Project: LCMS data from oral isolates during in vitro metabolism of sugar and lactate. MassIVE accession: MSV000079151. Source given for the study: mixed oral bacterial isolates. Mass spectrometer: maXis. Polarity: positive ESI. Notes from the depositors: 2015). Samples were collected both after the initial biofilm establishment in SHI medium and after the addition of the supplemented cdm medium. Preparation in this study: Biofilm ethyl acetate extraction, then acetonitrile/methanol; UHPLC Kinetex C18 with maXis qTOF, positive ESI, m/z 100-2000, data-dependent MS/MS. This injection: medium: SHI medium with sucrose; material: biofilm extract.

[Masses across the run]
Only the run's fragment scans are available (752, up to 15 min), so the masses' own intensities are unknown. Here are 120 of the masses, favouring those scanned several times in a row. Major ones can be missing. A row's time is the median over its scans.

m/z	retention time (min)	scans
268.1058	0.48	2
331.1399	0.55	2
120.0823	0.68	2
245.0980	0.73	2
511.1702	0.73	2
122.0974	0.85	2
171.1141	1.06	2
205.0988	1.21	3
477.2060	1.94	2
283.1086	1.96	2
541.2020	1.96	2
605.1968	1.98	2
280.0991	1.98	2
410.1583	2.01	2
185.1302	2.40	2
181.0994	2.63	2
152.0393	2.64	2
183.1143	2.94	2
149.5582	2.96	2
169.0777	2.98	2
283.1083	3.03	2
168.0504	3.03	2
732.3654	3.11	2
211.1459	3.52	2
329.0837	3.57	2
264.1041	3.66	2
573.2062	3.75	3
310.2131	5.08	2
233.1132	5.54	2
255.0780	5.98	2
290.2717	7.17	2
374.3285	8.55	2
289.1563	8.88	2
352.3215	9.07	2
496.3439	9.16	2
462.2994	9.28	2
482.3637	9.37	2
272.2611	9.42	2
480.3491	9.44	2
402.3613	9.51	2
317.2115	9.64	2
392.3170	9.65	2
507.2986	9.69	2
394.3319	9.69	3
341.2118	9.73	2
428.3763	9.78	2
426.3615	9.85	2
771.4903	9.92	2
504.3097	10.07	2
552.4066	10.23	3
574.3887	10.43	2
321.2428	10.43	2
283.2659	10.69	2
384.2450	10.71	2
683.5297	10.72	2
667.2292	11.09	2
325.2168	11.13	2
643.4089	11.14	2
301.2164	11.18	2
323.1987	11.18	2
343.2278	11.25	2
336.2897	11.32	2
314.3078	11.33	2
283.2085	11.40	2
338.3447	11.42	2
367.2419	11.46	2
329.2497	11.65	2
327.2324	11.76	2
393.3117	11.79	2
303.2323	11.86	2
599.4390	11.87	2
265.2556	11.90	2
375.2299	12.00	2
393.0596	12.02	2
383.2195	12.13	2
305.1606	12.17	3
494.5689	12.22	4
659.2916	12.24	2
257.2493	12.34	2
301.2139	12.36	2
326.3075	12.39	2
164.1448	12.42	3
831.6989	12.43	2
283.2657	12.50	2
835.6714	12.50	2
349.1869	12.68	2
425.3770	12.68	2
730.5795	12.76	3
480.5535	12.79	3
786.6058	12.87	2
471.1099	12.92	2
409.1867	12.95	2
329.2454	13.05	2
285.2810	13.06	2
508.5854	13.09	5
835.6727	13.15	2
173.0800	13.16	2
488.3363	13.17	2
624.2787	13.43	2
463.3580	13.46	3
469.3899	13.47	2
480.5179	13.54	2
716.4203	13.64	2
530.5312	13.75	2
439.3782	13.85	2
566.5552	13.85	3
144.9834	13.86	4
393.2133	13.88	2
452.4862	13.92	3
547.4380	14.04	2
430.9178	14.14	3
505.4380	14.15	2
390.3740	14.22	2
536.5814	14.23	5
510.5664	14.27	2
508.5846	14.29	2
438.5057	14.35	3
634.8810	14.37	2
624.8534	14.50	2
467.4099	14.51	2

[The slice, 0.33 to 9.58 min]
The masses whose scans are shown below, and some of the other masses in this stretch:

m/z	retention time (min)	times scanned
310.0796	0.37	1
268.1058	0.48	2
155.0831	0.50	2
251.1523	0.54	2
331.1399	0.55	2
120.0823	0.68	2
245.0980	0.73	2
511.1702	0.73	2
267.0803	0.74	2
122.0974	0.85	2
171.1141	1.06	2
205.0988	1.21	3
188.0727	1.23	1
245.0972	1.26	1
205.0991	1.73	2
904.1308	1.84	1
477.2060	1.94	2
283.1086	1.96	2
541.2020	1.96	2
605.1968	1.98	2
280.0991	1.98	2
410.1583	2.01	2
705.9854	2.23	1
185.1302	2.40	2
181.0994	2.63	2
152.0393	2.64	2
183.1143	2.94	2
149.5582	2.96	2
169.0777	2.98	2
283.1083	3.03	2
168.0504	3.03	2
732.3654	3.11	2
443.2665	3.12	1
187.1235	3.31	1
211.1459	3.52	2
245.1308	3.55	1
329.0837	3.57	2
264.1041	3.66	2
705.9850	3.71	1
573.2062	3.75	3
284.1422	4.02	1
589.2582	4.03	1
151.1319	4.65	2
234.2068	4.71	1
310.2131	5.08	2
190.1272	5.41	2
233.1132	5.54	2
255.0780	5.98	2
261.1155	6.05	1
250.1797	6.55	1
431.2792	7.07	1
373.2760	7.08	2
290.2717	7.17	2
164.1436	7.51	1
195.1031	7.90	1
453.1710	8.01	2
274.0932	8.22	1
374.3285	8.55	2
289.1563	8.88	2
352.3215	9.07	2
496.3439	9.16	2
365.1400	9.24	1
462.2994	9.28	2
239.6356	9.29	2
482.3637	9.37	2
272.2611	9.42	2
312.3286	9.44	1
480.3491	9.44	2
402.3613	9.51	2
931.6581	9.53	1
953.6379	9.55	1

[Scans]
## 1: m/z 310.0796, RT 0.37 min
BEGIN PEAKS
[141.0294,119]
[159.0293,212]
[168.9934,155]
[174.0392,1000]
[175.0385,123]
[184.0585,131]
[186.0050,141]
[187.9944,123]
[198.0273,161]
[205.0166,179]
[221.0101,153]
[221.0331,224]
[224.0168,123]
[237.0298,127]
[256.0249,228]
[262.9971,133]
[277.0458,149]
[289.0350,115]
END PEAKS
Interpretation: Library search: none. No confident formula.

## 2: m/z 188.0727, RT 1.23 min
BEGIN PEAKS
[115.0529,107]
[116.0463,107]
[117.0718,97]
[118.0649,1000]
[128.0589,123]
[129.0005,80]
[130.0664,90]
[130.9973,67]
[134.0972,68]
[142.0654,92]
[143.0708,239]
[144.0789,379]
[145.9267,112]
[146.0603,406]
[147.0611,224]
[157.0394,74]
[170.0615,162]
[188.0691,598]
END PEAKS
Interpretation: Composition C11H10NO2+; not identified further.
Peak formulas, by exact mass: 115.0529 C9H7+ (C2H3NO2 lost); 118.0649 C8H8N+ (C3H2O2 lost); 130.0664 C9H8N+ (C2H2O2 lost); 142.0654 C10H8N+ (CH2O2 lost); 144.0789 C10H10N+ (CO2 lost); 146.0603 C9H8NO+ (C2H2O lost); 170.0615 C11H8NO+ (H2O lost); 188.0691 C11H10NO2+ precursor

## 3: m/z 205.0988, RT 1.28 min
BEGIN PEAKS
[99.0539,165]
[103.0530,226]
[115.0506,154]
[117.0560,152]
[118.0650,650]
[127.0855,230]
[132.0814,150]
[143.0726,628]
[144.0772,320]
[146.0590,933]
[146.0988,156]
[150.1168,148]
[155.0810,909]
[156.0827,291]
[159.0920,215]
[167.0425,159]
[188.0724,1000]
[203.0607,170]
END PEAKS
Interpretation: Composition C11H13N2O2+; not identified further.
Ranked candidates for C11H12N2O2 [M+H]+: 26% Tryptophan, NC(Cc1c[nH]c2ccccc12)C(=O)O; 74% something else
Peak formulas, by exact mass: 99.0539 C4H7N2O+ (C7H6O lost); 103.0530 C8H7+ (C3H6N2O2 lost); 115.0506 C4H7N2O2+ (C7H6 lost); 118.0650 C8H8N+ (C3H5NO2 lost); 132.0814 C9H10N+ (C2H3NO2 lost); 146.0590 C9H8NO+ (C2H5NO lost); 155.0810 C7H11N2O2+ (C4H2 lost); 159.0920 C10H11N2+ (CH2O2 lost); 188.0724 C11H10NO2+ (NH3 lost)

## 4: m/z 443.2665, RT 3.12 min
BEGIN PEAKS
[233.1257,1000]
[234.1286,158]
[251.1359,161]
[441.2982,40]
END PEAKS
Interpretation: Composition C22H36N4NaO4+; not identified further.

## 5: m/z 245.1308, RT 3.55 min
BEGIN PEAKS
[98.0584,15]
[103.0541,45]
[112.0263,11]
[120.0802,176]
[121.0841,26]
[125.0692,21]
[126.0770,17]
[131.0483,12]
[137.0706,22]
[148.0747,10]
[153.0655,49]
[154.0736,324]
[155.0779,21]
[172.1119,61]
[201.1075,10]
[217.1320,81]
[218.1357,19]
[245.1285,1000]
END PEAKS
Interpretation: Composition C14H17N2O2+; not identified further. Likely class: Carboxylic acids and derivatives.
Peak formulas, by exact mass: 98.0584 C5H8NO+ (C9H9NO lost); 103.0541 C8H7+ (C6H10N2O2 lost); 120.0802 C8H10N+ (C6H7NO2 lost); 125.0692 C6H9N2O+ (C8H8O lost); 137.0706 C7H9N2O+ (C7H8O lost); 153.0655 C7H9N2O2+ (C7H8 lost); 172.1119 C12H14N+ (C2H3NO2 lost); 217.1320 C13H17N2O+ (CO lost); 245.1285 C14H17N2O2+ precursor

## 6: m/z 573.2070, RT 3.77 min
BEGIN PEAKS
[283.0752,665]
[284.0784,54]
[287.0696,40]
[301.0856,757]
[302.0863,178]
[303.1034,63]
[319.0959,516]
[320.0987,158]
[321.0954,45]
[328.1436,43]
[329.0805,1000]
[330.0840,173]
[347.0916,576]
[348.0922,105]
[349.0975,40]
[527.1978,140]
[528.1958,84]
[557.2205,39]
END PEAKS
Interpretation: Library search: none. Tentative formulas, best first: C28H33N2O11+ 0.11. Precursor loses CH2O2 to 527.1978.

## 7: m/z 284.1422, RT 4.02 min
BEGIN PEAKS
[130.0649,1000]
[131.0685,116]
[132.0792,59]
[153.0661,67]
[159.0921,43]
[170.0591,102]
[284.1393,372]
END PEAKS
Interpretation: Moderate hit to cyclo(L-Trp-L-Pro), O=C1NC(Cc2c[nH]c3ccccc23)C(=O)N2CCCC12; C16H17N3O2 as [M+H]+. The formula is firmer than the structure.
Peak formulas, by exact mass: 130.0649 C9H8N+ (C7H10N2O2 lost); 132.0792 C9H10N+ (C7H8N2O2 lost); 153.0661 C7H9N2O2+ (C9H9N lost); 159.0921 C10H11N2+ (C6H7NO2 lost); 170.0591 C11H8NO+ (C5H10N2O lost); 284.1393 C16H18N3O2+ precursor

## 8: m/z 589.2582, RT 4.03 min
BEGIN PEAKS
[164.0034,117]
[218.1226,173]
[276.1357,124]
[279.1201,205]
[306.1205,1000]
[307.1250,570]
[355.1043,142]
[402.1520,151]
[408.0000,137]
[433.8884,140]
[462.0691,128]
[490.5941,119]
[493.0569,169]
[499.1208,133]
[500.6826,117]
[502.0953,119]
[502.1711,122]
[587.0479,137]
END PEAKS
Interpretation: Comes out with scan 7, and together they fit one molecule, C16H17N3O2, as [M+H]+ there and [2M+Na]+ here. cyclo(L-Trp-L-Pro), O=C1NC(Cc2c[nH]c3ccccc23)C(=O)N2CCCC12 or a close isomer (C16H17N3O2, [2M+Na]+). Likely class: Carboxylic acids and derivatives. Another ion of the same compound would help confirm this.
Peak formulas, by exact mass: 502.1711 C29H25N3NaO4+ (C3H9N3 lost)

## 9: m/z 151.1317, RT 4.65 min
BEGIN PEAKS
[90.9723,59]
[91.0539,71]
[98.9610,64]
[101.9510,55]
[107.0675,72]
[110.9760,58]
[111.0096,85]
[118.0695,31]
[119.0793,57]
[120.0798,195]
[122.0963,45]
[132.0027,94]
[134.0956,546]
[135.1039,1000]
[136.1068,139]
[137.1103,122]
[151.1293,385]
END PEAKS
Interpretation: Composition C10H16N+; not identified further. What was isolated is the M+1 isotope of that ion.

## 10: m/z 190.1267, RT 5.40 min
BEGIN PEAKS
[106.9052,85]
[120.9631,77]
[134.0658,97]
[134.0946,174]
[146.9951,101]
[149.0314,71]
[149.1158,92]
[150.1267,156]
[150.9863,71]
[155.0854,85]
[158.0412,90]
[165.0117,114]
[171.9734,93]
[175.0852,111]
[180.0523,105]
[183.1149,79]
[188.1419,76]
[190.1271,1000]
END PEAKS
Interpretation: Tentative composition C9H20NOS+. This scan alone may not settle the call.

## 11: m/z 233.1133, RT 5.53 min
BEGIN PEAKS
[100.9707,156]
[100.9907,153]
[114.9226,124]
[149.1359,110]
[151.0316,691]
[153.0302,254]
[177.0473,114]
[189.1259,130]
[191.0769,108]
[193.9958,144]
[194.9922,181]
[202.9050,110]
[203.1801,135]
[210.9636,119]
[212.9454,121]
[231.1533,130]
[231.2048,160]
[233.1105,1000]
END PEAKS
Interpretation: Composition C13H17N2S+; not identified further. This scan alone may not settle the call. Much of the strong signal is not assigned to this ion.

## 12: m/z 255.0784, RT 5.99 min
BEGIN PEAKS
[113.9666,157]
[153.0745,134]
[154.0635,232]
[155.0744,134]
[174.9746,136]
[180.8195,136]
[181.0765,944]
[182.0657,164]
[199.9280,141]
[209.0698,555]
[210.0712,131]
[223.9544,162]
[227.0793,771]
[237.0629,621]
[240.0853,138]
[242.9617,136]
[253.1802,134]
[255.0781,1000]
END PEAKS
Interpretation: Likely formula C14H10N2O3 ([M+H]+, ion C14H11N2O3+).
Peak formulas, by exact mass: 154.0635 C11H8N+ (C3H3NO3 lost); 181.0765 C12H9N2+ (C2H2O3 lost); 209.0698 C13H9N2O+ (CH2O2 lost); 227.0793 C13H11N2O2+ (CO lost); 237.0629 C14H9N2O2+ (H2O lost); 255.0781 C14H11N2O3+ precursor

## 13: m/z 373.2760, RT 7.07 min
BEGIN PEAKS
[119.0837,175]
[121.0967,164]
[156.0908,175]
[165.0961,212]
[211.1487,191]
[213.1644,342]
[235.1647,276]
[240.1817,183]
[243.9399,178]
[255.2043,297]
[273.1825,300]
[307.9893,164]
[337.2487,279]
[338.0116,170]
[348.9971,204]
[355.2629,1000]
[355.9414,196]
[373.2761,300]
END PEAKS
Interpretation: Tentative composition C24H37O3+. Much of the strong signal is not assigned to this ion.

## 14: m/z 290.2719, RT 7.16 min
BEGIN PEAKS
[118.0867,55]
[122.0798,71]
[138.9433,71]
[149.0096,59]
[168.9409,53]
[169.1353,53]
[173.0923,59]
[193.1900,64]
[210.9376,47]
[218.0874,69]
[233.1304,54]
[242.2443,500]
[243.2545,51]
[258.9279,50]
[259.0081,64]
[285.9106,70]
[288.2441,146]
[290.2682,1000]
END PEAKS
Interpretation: Tentative composition C16H36NO3+. This scan alone may not settle the call.

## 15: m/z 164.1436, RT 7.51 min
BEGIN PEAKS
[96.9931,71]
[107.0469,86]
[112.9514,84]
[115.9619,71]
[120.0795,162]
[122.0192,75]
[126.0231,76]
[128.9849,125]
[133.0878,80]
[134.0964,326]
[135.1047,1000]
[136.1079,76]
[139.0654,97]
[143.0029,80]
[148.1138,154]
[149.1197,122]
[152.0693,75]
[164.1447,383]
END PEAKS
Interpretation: Likely formula C11H17N ([M+H]+, ion C11H18N+).
Peak formulas, by exact mass: 120.0795 C8H10N+ (C3H8 lost); 134.0964 C9H12N+ (C2H6 lost); 164.1447 C11H18N+ precursor

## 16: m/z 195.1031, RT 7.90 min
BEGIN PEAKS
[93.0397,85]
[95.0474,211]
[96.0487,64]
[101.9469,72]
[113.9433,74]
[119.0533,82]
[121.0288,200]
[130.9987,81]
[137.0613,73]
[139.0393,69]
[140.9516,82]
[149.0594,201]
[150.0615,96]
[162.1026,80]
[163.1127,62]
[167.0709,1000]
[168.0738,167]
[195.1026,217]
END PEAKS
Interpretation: Likely formula C11H14O3 ([M+H]+, ion C11H15O3+).
Ranked candidates for C11H14O3 [M+H]+: 17% Butyl paraben, CCCCOC(=O)c1ccc(O)cc1; 11% Ethyl 4-ethoxybenzoate, CCOC(=O)c1ccc(OCC)cc1; 72% something else
Peak formulas, by exact mass: 95.0474 C6H7O+ (C5H8O2 lost); 121.0288 C7H5O2+ (C4H10O lost); 137.0613 C8H9O2+ (C3H6O lost); 139.0393 C7H7O3+ (C4H8 lost); 149.0594 C9H9O2+ (C2H6O lost); 167.0709 C9H11O3+ (C2H4 lost); 195.1026 C11H15O3+ precursor

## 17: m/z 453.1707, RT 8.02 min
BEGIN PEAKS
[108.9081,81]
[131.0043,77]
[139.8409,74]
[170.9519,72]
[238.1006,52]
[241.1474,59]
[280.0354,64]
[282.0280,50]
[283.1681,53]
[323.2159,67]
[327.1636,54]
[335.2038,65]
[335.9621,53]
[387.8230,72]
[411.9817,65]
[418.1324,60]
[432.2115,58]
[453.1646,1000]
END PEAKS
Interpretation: Tentative composition C24H30KO6+. Another ion of the same compound would help confirm this.

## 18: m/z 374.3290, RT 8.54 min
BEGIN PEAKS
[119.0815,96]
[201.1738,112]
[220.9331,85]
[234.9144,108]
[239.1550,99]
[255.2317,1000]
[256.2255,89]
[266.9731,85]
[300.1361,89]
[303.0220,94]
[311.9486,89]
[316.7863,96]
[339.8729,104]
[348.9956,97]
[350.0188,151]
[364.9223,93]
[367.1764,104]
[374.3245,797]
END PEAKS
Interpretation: Tentative composition C21H44NO4+.
Peak formulas, by exact mass: 255.2317 C16H31O2+ (C5H13NO2 lost); 256.2255 C15H30NO2+ (C6H14O2 lost); 374.3245 C21H44NO4+ precursor

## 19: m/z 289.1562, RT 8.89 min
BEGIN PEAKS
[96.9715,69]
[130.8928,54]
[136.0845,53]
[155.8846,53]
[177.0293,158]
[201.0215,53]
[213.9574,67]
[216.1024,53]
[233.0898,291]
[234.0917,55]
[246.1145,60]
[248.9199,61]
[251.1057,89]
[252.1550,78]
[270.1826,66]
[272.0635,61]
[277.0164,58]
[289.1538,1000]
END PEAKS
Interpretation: Tentative composition C12H27NaO4P+. This scan alone may not settle the call.

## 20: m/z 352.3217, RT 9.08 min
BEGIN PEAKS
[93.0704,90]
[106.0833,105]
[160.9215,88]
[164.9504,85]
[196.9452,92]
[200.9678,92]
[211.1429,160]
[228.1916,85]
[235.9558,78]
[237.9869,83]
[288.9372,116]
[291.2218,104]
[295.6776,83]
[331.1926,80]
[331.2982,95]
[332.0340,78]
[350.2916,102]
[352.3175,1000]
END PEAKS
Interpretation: Tentative composition C20H43NNaO2+. Another ion of the same compound would help confirm this.

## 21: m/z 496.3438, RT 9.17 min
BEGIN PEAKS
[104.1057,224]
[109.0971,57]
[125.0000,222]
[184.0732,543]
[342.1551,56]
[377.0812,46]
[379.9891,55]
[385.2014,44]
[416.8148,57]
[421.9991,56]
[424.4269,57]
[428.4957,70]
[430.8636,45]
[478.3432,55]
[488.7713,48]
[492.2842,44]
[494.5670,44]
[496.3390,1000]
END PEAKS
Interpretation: Level 3: LPC 16:0 | C24H50NO7P | [M+H]+.
Peak formulas, by exact mass: 104.1057 C5H14NO+; 125.0000 C2H6O4P+; 496.3390 C24H51NO7P+ precursor

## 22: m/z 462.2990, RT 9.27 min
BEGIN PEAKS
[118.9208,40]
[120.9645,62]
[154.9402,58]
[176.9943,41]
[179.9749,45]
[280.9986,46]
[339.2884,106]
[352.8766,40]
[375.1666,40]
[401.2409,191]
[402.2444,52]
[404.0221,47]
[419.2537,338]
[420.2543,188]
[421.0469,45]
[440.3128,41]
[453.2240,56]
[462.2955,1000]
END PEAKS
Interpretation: A weak lead: LPE 18:1, C23H46NO7P, [M+H-H2O]+.

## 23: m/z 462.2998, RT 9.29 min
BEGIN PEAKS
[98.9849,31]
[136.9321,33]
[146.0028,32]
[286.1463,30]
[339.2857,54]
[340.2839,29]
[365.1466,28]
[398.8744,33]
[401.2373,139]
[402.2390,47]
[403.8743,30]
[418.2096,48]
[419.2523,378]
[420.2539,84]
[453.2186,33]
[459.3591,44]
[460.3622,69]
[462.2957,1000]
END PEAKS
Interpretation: Tentative composition C23H45NO6P+.
Peak formulas, by exact mass: 98.9849 H4O4P+; 339.2857 C21H39O3+ (C2H6NO3P lost); 340.2839 C20H38NO3+ (C3H7O3P lost); 419.2523 C21H40O6P+ (C2H5N lost); 462.2957 C23H45NO6P+ precursor

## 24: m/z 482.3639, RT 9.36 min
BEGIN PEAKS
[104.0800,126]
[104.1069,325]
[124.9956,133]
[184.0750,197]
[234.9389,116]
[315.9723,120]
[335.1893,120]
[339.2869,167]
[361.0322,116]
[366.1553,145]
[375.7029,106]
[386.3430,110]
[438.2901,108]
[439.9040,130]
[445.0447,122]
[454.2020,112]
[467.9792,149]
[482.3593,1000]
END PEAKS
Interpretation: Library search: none. No confident formula. By mass alone: 104.1069 C5H14NO+, 104.0800 C3H10N3O+. Possible markers: 104.1069 (choline).

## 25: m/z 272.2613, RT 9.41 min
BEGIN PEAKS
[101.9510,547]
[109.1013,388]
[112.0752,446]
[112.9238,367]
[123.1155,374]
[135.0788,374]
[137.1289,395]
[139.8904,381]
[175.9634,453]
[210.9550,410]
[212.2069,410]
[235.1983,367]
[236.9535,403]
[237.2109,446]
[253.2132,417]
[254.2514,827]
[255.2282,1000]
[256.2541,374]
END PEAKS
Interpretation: Tentative composition C16H34NO2+.

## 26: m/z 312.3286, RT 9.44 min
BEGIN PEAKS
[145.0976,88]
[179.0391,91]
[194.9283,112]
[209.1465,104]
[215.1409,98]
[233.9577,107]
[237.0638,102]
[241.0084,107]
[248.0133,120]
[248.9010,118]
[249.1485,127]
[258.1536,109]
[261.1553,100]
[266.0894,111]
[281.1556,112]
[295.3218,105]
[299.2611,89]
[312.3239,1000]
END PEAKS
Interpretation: Tentative composition C20H42NO+. May be an in-source fragment. Much of the strong signal is not assigned to this ion.

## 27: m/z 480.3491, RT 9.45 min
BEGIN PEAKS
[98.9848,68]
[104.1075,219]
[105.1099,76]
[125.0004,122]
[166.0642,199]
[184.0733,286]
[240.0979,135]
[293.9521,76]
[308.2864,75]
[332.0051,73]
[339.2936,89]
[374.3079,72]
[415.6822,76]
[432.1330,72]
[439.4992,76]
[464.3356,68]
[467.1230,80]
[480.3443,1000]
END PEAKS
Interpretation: A weak lead: LPC O-16:1, C24H50NO6P, [M+H]+.

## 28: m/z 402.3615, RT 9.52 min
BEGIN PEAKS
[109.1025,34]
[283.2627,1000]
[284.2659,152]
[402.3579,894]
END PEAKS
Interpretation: Tentatively 2-hexadecanoyloxyethyl-bis(2-hydroxyethyl)-methylazanium, CCCCCCCCCCCCCCCC(=O)OCC[N+](C)(CCO)CCO or a related isomer (C23H48NO4, [M]+). This scan alone may not settle the call.
Peak formulas, by exact mass: 283.2627 C18H35O2+ (C5H13NO2 lost); 402.3579 C23H48NO4+ precursor

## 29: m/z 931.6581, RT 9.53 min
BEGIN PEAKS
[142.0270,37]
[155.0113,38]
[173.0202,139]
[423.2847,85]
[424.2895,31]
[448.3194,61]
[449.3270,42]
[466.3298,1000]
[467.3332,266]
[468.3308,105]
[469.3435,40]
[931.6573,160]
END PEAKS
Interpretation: Composition C46H97N2O12P2+; not identified further. Likely class: Glycerophospholipids.

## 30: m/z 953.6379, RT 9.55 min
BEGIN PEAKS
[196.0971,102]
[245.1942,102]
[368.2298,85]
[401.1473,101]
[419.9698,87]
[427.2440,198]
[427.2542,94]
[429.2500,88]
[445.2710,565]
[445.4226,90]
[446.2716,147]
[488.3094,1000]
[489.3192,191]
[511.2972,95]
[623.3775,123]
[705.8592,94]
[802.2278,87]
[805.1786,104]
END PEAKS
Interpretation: Tentative composition C46H96N2NaO12P2+. Another ion of the same compound would help confirm this.
Peak formulas, by exact mass: 196.0971 C10H14NO3+

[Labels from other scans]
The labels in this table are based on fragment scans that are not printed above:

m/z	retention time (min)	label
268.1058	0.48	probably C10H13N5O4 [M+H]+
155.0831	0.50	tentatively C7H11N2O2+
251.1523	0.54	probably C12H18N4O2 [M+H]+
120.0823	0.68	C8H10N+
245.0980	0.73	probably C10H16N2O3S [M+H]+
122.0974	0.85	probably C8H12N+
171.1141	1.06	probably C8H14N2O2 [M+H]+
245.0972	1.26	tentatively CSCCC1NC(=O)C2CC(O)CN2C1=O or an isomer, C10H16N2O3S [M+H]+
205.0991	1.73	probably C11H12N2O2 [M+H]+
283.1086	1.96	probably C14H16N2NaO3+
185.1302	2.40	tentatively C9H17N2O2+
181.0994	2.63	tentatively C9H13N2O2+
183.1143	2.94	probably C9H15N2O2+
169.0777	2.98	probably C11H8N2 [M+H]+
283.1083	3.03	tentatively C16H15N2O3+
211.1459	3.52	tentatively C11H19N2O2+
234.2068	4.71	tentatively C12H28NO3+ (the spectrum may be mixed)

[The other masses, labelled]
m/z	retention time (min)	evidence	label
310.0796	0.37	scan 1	not assigned
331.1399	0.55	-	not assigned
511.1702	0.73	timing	probably [2M+Na]+ of the molecule that gives 245.0980 (C10H16N2O3S)
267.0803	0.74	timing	probably [M+Na]+ of the molecule that gives 245.0980 (C10H16N2O3S)
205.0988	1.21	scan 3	C11H13N2O2+
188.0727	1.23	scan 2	C11H10NO2+
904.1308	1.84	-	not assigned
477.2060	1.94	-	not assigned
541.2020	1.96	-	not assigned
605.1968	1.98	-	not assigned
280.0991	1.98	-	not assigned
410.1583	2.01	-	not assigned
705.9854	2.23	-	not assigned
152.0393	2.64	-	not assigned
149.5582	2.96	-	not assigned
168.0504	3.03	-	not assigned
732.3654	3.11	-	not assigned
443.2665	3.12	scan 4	C22H36N4NaO4+
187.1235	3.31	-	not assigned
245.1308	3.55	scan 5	C14H17N2O2+
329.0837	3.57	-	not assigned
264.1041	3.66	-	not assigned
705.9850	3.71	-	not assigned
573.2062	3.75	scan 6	not assigned
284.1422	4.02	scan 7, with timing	probably [M+H]+ of the molecule that gives 589.2582 (likely cyclo(L-Trp-L-Pro) or an isomer)
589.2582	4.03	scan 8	likely cyclo(L-Trp-L-Pro) or an isomer, C16H17N3O2 [2M+Na]+
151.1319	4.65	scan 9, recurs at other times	perhaps an isotope peak of C10H16N+ (perhaps background, or a peak's tail)
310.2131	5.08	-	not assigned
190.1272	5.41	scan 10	tentatively C9H20NOS+
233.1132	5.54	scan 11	probably C13H17N2S+ (the spectrum may be mixed)
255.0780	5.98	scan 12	probably C14H10N2O3 [M+H]+
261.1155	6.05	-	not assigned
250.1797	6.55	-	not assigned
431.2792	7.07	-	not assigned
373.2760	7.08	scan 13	tentatively C24H37O3+ (the spectrum may be mixed)
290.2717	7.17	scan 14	tentatively C16H36NO3+
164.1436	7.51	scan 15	probably C11H17N [M+H]+
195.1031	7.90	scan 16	probably C11H14O3 [M+H]+
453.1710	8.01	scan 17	tentatively C24H30KO6+
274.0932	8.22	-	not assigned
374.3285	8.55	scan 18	tentatively C21H44NO4+
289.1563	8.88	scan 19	tentatively C12H27NaO4P+
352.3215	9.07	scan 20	tentatively C20H43NNaO2+
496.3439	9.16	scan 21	LPC 16:0, C24H50NO7P [M+H]+
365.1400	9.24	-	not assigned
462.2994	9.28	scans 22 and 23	tentatively LPE 18:1, C23H46NO7P [M+H-H2O]+
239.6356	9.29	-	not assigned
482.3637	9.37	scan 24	not assigned
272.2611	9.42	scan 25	tentatively C16H34NO2+
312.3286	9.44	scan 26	tentatively C20H42NO+ (the spectrum may be mixed)
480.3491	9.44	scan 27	tentatively LPC O-16:1, C24H50NO6P [M+H]+
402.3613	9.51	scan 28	tentatively 2-hexadecanoyloxyethyl-bis(2-hydroxyethyl)-methylazanium or an isomer, C23H48NO4 [M]+, usually a lab contaminant
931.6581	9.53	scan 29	C46H97N2O12P2+
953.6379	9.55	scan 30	tentatively C46H96N2NaO12P2+

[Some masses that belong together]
- At 0.73 min, 3 masses probably come from one molecule, C10H16N2O3S: 245.0980 [M+H]+, 267.0803 [M+Na]+ and 511.1702 [2M+Na]+.
- At 4.03 min, 2 masses probably come from one molecule, likely cyclo(L-Trp-L-Pro) or an isomer (C16H17N3O2): 589.2582 [2M+Na]+ and 284.1422 [M+H]+.